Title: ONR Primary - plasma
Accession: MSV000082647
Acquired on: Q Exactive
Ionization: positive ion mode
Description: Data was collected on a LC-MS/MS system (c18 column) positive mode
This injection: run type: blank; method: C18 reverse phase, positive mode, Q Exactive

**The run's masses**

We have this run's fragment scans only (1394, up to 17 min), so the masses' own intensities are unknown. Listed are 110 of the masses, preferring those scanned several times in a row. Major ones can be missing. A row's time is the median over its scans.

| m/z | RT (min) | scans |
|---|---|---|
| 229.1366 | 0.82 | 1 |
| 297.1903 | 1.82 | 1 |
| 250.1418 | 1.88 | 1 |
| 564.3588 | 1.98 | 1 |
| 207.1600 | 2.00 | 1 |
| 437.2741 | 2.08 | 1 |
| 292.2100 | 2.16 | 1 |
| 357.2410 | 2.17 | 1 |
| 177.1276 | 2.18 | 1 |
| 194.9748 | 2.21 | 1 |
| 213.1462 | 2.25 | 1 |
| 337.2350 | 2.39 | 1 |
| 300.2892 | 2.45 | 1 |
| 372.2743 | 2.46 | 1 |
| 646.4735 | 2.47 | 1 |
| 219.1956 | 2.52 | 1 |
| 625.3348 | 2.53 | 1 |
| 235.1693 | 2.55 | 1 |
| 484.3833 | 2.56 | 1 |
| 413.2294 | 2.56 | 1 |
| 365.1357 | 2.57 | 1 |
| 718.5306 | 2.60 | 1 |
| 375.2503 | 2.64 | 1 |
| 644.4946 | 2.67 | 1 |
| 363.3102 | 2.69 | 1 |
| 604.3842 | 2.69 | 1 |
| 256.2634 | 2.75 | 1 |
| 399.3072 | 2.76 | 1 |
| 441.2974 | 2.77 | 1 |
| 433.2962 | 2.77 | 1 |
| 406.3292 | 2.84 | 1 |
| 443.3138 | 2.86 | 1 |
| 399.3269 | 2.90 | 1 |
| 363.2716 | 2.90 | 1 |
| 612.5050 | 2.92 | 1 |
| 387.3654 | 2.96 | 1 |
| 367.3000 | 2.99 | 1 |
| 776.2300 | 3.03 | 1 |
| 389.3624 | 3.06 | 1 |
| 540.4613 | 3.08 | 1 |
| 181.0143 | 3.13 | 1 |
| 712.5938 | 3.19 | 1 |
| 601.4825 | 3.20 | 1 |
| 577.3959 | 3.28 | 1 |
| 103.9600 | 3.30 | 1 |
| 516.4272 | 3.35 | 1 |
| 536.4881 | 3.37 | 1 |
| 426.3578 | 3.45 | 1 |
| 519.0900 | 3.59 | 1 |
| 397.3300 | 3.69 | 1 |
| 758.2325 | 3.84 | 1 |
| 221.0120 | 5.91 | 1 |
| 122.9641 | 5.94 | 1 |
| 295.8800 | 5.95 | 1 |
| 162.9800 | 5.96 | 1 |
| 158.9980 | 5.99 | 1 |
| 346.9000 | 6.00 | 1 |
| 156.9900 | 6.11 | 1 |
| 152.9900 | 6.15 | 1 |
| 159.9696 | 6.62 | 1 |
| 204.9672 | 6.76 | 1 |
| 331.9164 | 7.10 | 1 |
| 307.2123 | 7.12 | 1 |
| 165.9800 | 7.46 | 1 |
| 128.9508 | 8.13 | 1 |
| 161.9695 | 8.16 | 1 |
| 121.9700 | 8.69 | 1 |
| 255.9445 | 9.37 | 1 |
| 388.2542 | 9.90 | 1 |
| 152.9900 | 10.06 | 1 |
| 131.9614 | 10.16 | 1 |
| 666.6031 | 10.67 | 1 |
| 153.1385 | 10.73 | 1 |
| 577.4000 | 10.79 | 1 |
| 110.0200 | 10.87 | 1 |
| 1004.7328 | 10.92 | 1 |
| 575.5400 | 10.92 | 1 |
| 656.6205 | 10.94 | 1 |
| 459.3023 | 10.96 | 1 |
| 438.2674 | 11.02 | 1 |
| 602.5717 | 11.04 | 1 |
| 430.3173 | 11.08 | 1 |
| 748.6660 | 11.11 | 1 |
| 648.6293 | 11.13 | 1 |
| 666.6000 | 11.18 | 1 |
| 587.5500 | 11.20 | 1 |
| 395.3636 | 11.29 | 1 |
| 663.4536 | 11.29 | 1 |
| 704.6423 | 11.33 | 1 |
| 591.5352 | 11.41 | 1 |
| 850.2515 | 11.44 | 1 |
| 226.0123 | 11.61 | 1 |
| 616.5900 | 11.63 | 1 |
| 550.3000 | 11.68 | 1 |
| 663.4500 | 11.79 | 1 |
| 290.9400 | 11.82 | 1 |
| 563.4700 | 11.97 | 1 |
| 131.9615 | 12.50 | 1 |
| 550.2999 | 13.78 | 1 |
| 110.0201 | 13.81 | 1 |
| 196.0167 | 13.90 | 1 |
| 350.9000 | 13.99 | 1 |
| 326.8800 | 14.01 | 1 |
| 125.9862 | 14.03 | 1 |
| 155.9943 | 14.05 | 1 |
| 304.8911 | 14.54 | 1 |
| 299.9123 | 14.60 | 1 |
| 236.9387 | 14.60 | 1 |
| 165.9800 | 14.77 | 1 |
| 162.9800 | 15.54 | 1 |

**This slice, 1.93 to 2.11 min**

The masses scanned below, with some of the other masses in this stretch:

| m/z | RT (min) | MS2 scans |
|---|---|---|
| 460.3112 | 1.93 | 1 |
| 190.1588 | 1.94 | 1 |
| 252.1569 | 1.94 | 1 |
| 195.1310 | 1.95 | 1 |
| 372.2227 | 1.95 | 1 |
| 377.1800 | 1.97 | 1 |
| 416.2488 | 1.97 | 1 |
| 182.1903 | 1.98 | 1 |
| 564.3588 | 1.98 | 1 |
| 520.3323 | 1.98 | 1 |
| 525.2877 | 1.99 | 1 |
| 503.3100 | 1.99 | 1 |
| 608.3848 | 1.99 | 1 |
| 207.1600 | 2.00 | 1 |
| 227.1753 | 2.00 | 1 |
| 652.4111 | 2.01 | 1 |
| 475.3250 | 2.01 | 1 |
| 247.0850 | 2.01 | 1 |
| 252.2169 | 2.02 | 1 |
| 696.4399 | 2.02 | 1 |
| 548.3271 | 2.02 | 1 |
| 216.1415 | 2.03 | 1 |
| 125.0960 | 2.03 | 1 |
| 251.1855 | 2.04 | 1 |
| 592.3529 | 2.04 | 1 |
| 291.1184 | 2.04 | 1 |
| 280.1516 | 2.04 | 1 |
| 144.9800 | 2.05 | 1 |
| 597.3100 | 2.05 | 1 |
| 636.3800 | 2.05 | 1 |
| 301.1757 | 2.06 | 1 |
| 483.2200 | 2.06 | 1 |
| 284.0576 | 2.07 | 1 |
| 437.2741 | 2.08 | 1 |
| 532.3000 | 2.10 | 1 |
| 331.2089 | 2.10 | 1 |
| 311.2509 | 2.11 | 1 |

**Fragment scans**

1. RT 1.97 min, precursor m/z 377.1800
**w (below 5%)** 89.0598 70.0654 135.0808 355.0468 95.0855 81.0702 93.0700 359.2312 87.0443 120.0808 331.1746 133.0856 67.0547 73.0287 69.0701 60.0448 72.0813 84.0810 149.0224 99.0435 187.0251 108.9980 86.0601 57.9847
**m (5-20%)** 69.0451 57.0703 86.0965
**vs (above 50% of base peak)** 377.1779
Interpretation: By mass alone: 135.0808 C9H11O+, 133.0856 C6H13O3+, 120.0808 C8H10N+, 95.0855 C7H11+, 93.0700 C7H9+, 89.0598 C4H9O2+, 87.0443 C4H7O2+, 86.0965 C5H12N+, 86.0601 C4H8NO+, 84.0810 C5H10N+, 81.0702 C6H9+, 73.0287 C3H5O2+, 72.0813 C4H10N+, 70.0654 C4H8N+, 69.0701 C5H9+, 69.0451 C3H5N2+, 67.0547 C5H7+, 60.0448 C2H6NO+, 57.0703 C4H9+. Commonly read as 89.0598 (polyethylene glycol unit), 86.0965 (leucine or isoleucine immonium), 70.0654 (proline immonium), though other structures fit. No confident formula. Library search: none.

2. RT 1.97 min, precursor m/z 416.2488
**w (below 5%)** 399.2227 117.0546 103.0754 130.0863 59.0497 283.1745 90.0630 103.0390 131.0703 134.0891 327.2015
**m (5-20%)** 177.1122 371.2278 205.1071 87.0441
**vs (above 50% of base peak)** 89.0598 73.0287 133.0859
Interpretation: C17H38NO10+; most likely C17H34O10 as [M+NH4]+. No structure assigned. Likely class: Carboxylic acids and derivatives.
Peak assignments:
  399.2227 C17H35O10+ (NH3 lost)
  371.2278 C16H35O9+ (CH3NO lost)
  205.1071 C9H17O5+
  177.1122 C8H17O4+
  133.0859 C6H13O3+
  89.0598 C4H9O2+
  87.0441 C4H7O2+
  73.0287 C3H5O2+
Chance of each structure for C17H34O10 [M+NH4]+:
  O=COCCOCCOCCOCCOCCOCCOCCOCCO (in silico) (0.21)
  not listed (0.79)

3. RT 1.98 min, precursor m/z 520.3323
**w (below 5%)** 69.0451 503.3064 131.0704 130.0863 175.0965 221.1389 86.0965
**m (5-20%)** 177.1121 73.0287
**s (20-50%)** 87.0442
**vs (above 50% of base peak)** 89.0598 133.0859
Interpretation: C22H46O12, seen as [M+NH4]+. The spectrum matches undecaethylene glycol, OCCOCCOCCOCCOCCOCCOCCOCCOCCOCCOCCO (MSI level 2). (Organic oxygen compounds / Organooxygen compounds).
Peak assignments:
  503.3064 C22H47O12+ (NH3 lost)
  221.1389 C10H21O5+
  177.1121 C8H17O4+
  175.0965 C8H15O4+
  133.0859 C6H13O3+
  131.0704 C6H11O3+
  89.0598 C4H9O2+
  87.0442 C4H7O2+

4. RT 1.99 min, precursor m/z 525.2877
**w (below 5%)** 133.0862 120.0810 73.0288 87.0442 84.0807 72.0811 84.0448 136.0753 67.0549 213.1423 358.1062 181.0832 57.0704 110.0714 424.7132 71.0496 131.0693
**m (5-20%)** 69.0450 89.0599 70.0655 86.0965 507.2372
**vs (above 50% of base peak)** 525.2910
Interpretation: Elutes with scan 3, and the two masses fit one molecule, C22H46O12, as [M+NH4]+ there and [M+Na]+ here. From this scan alone: By mass alone: 136.0753 C8H10NO+, 133.0862 C6H13O3+, 120.0810 C8H10N+, 110.0714 C5H8N3+, 89.0599 C4H9O2+, 87.0442 C4H7O2+, 86.0965 C5H12N+, 84.0807 C5H10N+, 84.0448 C4H6NO+, 73.0288 C3H5O2+, 72.0811 C4H10N+, 71.0496 C4H7O+, 70.0655 C4H8N+, 69.0450 C3H5N2+, 57.0704 C4H9+. Commonly read as 133.0862 (polyethylene glycol unit), 120.0810 (phenylalanine immonium), 89.0599 (polyethylene glycol unit), though other structures fit. No confident formula. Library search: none.

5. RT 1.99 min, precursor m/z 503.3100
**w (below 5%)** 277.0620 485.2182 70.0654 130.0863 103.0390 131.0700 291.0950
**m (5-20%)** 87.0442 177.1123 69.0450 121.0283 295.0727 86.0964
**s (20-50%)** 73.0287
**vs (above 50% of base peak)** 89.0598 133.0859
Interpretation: By mass alone: 133.0859 C6H13O3+, 89.0598 C4H9O2+, 87.0442 C4H7O2+, 86.0964 C5H12N+, 73.0287 C3H5O2+, 69.0450 C3H5N2+. Commonly read as 133.0859 (polyethylene glycol unit), 89.0598 (polyethylene glycol unit), though other structures fit. Formula candidates: C21H48N2O9P+ 0.08. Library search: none.

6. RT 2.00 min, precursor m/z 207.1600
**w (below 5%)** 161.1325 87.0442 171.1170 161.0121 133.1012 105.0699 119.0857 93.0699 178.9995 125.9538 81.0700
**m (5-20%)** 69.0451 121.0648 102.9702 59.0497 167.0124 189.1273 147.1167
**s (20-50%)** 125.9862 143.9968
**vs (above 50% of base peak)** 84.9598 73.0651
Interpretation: C10H23O4+; most likely C10H22O4 as [M+H]+. No structure assigned. Some main peaks are unassigned, so the spectrum may be mixed.

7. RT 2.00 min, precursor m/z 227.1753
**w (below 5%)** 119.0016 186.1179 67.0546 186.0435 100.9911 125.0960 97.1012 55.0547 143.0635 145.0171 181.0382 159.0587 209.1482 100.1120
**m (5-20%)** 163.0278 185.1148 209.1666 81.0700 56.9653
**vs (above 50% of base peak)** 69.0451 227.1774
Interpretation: Formula candidates: C12H23N2O2+ 0.73. Under C12H23N2O2+: peaks explained: 81.0700 C6H9+, 69.0451 C3H5N2+, 67.0546 C5H7+. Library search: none.

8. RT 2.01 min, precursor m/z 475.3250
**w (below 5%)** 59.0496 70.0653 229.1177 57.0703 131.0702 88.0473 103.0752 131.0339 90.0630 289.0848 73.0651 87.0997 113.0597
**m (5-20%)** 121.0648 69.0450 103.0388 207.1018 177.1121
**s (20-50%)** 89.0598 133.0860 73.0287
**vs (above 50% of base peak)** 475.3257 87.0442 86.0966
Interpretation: By mass alone: 133.0860 C6H13O3+, 121.0648 C8H9O+, 103.0388 C4H7O3+, 89.0598 C4H9O2+, 87.0442 C4H7O2+, 86.0966 C5H12N+, 73.0287 C3H5O2+, 70.0653 C4H8N+, 69.0450 C3H5N2+, 59.0496 C3H7O+. Commonly read as 133.0860 (polyethylene glycol unit), 89.0598 (polyethylene glycol unit), 86.0966 (leucine or isoleucine immonium), though other structures fit. No confident formula. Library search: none.

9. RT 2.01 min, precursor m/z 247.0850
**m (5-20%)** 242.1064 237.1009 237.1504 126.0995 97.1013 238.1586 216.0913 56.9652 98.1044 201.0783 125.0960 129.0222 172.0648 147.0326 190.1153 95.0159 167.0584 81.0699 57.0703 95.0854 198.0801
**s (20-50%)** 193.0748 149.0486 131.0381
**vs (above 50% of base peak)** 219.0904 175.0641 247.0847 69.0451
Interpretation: Precursor loses CO to 219.0904. By mass alone: 125.0960 C8H13O+, 97.1013 C7H13+, 95.0854 C7H11+, 81.0699 C6H9+, 69.0451 C3H5N2+, 57.0703 C4H9+. No confident formula. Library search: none.

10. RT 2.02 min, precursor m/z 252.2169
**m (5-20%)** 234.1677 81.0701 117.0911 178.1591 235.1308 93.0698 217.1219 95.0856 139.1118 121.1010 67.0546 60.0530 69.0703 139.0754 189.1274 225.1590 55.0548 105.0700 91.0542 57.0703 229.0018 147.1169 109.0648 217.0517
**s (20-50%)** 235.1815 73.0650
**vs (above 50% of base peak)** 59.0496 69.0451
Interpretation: Ion formula probably C12H30NO4+. This spectrum alone may not be enough to confirm it.

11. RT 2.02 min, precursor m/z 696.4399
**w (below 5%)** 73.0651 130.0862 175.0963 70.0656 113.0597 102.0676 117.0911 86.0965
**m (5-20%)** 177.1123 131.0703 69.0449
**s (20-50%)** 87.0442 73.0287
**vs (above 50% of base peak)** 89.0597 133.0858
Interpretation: [M+NH4]+ of C30H62O16, probably HO-PEG15-OH, OCCOCCOCCOCCOCCOCCOCCOCCOCCOCCOCCOCCOCCOCCOCCO. Likely class: Organooxygen compounds.
Peak assignments:
  177.1123 C8H17O4+
  133.0858 C6H13O3+
  131.0703 C6H11O3+
  89.0597 C4H9O2+
  87.0442 C4H7O2+
  73.0651 C4H9O+
  73.0287 C3H5O2+
Chance of each structure for C30H62O16 [M+NH4]+:
  HO-PEG15-OH, OCCOCCOCCOCCOCCOCCOCCOCCOCCOCCOCCOCCOCCOCCOCCO (0.87)
  not listed (0.13)

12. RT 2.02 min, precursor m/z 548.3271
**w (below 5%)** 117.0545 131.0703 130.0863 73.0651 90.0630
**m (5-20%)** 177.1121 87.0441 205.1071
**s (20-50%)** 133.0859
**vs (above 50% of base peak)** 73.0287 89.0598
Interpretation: C23H50NO13+; most likely C23H46O13 as [M+NH4]+. No structure assigned. Likely class: Carboxylic acids and derivatives.
Peak assignments:
  205.1071 C9H17O5+
  177.1121 C8H17O4+
  133.0859 C6H13O3+
  117.0545 C5H9O3+
  89.0598 C4H9O2+
  87.0441 C4H7O2+
  73.0287 C3H5O2+
Chance of each structure for C23H46O13 [M+NH4]+:
  O=COCCOCCOCCOCCOCCOCCOCCOCCOCCOCCOCCO (in silico) (0.20)
  not listed (0.80)

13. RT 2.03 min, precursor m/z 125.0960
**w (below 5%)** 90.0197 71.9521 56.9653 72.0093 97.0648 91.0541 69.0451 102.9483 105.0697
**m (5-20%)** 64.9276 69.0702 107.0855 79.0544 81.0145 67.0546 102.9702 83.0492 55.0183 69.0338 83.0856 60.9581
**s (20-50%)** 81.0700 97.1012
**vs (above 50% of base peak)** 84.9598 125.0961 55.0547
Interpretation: The ion is C8H13O+.
Peak assignments:
  125.0961 precursor
  107.0855 C8H11+ (H2O lost)
  97.1012 C7H13+ (CO lost)
  83.0856 C6H11+ (C2H2O lost)
  83.0492 C5H7O+ (C3H6 lost)
  81.0700 C6H9+ (C2H4O lost)
  79.0544 C6H7+ (C2H6O lost)
  69.0702 C5H9+ (C3H4O lost)
  69.0338 C4H5O+ (C4H8 lost)
  67.0546 C5H7+ (C3H6O lost)
  55.0547 C4H7+ (C4H6O lost)
  55.0183 C3H3O+ (C5H10 lost)

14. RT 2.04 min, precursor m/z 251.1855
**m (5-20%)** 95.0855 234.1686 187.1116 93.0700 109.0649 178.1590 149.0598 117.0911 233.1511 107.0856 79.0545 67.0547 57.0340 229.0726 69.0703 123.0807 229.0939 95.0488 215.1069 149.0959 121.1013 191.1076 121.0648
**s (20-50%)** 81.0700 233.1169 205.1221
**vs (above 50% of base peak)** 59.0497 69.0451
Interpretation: Ion formula probably C12H27O5+.
Peak assignments:
  149.0959 C10H13O+
  123.0807 C8H11O+
  121.1013 C9H13+
  121.0648 C8H9O+
  117.0911 C6H13O2+
  109.0649 C7H9O+
  107.0856 C8H11+
  95.0855 C7H11+
  95.0488 C6H7O+
  93.0700 C7H9+
  81.0700 C6H9+
  79.0545 C6H7+
  69.0703 C5H9+
  67.0547 C5H7+
  59.0497 C3H7O+
  57.0340 C3H5O+
Chance of each structure for C12H26O5 [M+H]+:
  Tetrapropylene glycol, CC(O)COC(C)COC(C)COC(C)CO (0.20)
  not listed (0.80)

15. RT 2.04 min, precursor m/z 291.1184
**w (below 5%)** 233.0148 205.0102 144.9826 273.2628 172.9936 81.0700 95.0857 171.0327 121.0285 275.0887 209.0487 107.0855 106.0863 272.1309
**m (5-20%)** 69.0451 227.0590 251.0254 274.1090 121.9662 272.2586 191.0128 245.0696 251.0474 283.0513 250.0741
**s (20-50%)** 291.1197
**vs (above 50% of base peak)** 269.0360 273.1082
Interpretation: Ion formula probably C11H19N2O7+. This spectrum alone may not be enough to confirm it.

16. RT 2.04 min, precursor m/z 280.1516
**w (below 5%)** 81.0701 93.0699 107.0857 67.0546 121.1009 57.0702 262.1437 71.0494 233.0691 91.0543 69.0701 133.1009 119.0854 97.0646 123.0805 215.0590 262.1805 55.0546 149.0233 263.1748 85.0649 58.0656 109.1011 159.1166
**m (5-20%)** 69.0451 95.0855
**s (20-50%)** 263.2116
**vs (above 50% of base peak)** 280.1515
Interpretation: By mass alone: 123.0805 C8H11O+, 121.1009 C9H13+, 109.1011 C8H13+, 107.0857 C8H11+, 97.0646 C6H9O+, 95.0855 C7H11+, 93.0699 C7H9+, 85.0649 C5H9O+, 81.0701 C6H9+, 71.0494 C4H7O+, 69.0701 C5H9+, 69.0451 C3H5N2+, 67.0546 C5H7+, 58.0656 C3H8N+, 57.0702 C4H9+, 55.0546 C4H7+. No confident formula. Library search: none.

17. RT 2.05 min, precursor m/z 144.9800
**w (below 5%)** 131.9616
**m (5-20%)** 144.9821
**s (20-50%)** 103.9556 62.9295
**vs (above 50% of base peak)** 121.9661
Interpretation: Reads as inorganic or metal-containing ion. A better scan would help confirm this.

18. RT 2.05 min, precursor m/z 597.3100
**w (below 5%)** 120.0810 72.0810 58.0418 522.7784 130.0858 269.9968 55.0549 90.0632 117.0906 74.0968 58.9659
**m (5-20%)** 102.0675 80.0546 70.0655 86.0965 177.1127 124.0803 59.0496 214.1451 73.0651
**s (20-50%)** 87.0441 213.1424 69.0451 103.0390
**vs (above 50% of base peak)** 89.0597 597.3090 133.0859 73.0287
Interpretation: By mass alone: 133.0859 C6H13O3+, 103.0390 C4H7O3+, 89.0597 C4H9O2+, 87.0441 C4H7O2+, 86.0965 C5H12N+, 73.0651 C4H9O+, 73.0287 C3H5O2+, 70.0655 C4H8N+, 69.0451 C3H5N2+, 59.0496 C3H7O+. Commonly read as 133.0859 (polyethylene glycol unit), 89.0597 (polyethylene glycol unit), though other structures fit. No confident formula. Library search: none.

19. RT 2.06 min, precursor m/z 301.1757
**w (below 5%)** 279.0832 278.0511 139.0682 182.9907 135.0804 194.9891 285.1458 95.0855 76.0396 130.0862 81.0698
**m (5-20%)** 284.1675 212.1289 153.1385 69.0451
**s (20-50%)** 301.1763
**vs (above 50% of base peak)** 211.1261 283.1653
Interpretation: Precursor loses H2O to 283.1653. By mass alone: 153.1385 C9H17N2+, 69.0451 C3H5N2+. No confident formula. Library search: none.

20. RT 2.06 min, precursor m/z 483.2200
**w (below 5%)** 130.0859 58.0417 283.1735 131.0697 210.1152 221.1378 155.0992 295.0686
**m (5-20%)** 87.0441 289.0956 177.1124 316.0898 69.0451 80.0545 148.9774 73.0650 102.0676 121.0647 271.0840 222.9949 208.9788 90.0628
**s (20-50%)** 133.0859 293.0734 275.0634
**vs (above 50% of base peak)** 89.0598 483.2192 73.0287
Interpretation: By mass alone: 133.0859 C6H13O3+, 121.0647 C8H9O+, 89.0598 C4H9O2+, 87.0441 C4H7O2+, 73.0650 C4H9O+, 73.0287 C3H5O2+, 69.0451 C3H5N2+. Commonly read as 133.0859 (polyethylene glycol unit), 89.0598 (polyethylene glycol unit), though other structures fit. Formula candidates: C20H31N6O8+ 0.08. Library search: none.

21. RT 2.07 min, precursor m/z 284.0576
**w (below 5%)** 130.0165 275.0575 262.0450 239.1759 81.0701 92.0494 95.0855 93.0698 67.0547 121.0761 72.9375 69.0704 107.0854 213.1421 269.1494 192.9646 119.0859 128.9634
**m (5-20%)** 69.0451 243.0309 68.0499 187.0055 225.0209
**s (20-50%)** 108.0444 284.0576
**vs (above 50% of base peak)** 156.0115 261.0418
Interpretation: By mass alone: 108.0444 C6H6NO+, 69.0451 C3H5N2+, 68.0499 C4H6N+. No confident formula. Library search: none.

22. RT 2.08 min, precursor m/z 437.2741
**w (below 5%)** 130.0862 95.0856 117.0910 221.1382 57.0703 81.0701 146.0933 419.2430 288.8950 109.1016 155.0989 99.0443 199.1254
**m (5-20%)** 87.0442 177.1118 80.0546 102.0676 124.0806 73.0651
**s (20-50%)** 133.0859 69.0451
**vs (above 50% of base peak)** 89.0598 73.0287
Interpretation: Formula candidates: C21H41O9+ 0.61. If right, neutral C21H40O9, [M+H]+. Under C21H41O9+: peaks explained: 177.1118 C8H17O4+, 133.0859 C6H13O3+, 89.0598 C4H9O2+, 87.0442 C4H7O2+, 73.0651 C4H9O+, 73.0287 C3H5O2+. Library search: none.

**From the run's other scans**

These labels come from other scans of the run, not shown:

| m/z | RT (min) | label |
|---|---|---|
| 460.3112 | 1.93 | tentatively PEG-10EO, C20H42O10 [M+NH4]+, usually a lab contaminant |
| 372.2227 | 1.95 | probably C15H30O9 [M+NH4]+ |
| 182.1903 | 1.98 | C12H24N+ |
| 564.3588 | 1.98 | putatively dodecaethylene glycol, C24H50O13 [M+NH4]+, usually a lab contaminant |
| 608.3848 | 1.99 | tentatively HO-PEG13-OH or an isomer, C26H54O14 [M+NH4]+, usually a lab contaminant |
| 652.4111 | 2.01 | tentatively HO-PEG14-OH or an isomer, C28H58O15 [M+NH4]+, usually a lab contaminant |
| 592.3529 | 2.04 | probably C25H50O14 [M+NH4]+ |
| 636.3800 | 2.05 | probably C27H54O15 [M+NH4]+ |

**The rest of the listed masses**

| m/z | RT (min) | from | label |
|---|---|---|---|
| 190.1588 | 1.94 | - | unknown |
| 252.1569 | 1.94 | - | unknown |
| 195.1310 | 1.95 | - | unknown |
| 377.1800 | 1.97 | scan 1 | unknown |
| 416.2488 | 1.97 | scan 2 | probably C17H34O10 [M+NH4]+ |
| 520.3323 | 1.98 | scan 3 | putatively undecaethylene glycol, C22H46O12 [M+NH4]+, usually a lab contaminant |
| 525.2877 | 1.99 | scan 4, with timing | probably [M+Na]+ of the molecule that gives 520.3323 (putatively undecaethylene glycol), usually a lab contaminant |
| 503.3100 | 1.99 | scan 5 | unknown |
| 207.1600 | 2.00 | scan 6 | probably C10H22O4 [M+H]+ (the spectrum may be mixed) |
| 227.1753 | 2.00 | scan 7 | unknown |
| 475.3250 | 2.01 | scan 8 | unknown |
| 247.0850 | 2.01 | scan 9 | unknown |
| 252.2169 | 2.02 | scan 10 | tentatively C12H30NO4+ |
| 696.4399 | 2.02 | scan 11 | likely HO-PEG15-OH, C30H62O16 [M+NH4]+, usually a lab contaminant |
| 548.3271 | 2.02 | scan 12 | probably C23H46O13 [M+NH4]+ |
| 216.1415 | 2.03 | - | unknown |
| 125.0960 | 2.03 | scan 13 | C8H13O+ |
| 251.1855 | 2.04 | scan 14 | tentatively C12H27O5+ |
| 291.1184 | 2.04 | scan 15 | tentatively C11H19N2O7+ |
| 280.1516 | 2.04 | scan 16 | unknown |
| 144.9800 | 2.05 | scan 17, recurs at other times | probably an inorganic or metal-containing ion (perhaps background, or a peak's tail) |
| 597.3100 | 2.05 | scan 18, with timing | probably [M+Na]+ of the molecule that gives 592.3529 (C25H50O14) |
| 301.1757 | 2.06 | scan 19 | unknown |
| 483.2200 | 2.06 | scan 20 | unknown |
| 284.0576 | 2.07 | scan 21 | unknown |
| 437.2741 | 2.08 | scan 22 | unknown |
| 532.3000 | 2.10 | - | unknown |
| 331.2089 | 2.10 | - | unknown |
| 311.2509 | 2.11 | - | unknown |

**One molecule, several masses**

- At 1.98 min, 2 masses probably come from one molecule, putatively undecaethylene glycol (C22H46O12), usually a lab contaminant: 520.3323 [M+NH4]+ and 525.2877 [M+Na]+.
- At 2.04 min, 2 masses probably come from one molecule, C25H50O14: 592.3529 [M+NH4]+ and 597.3100 [M+Na]+.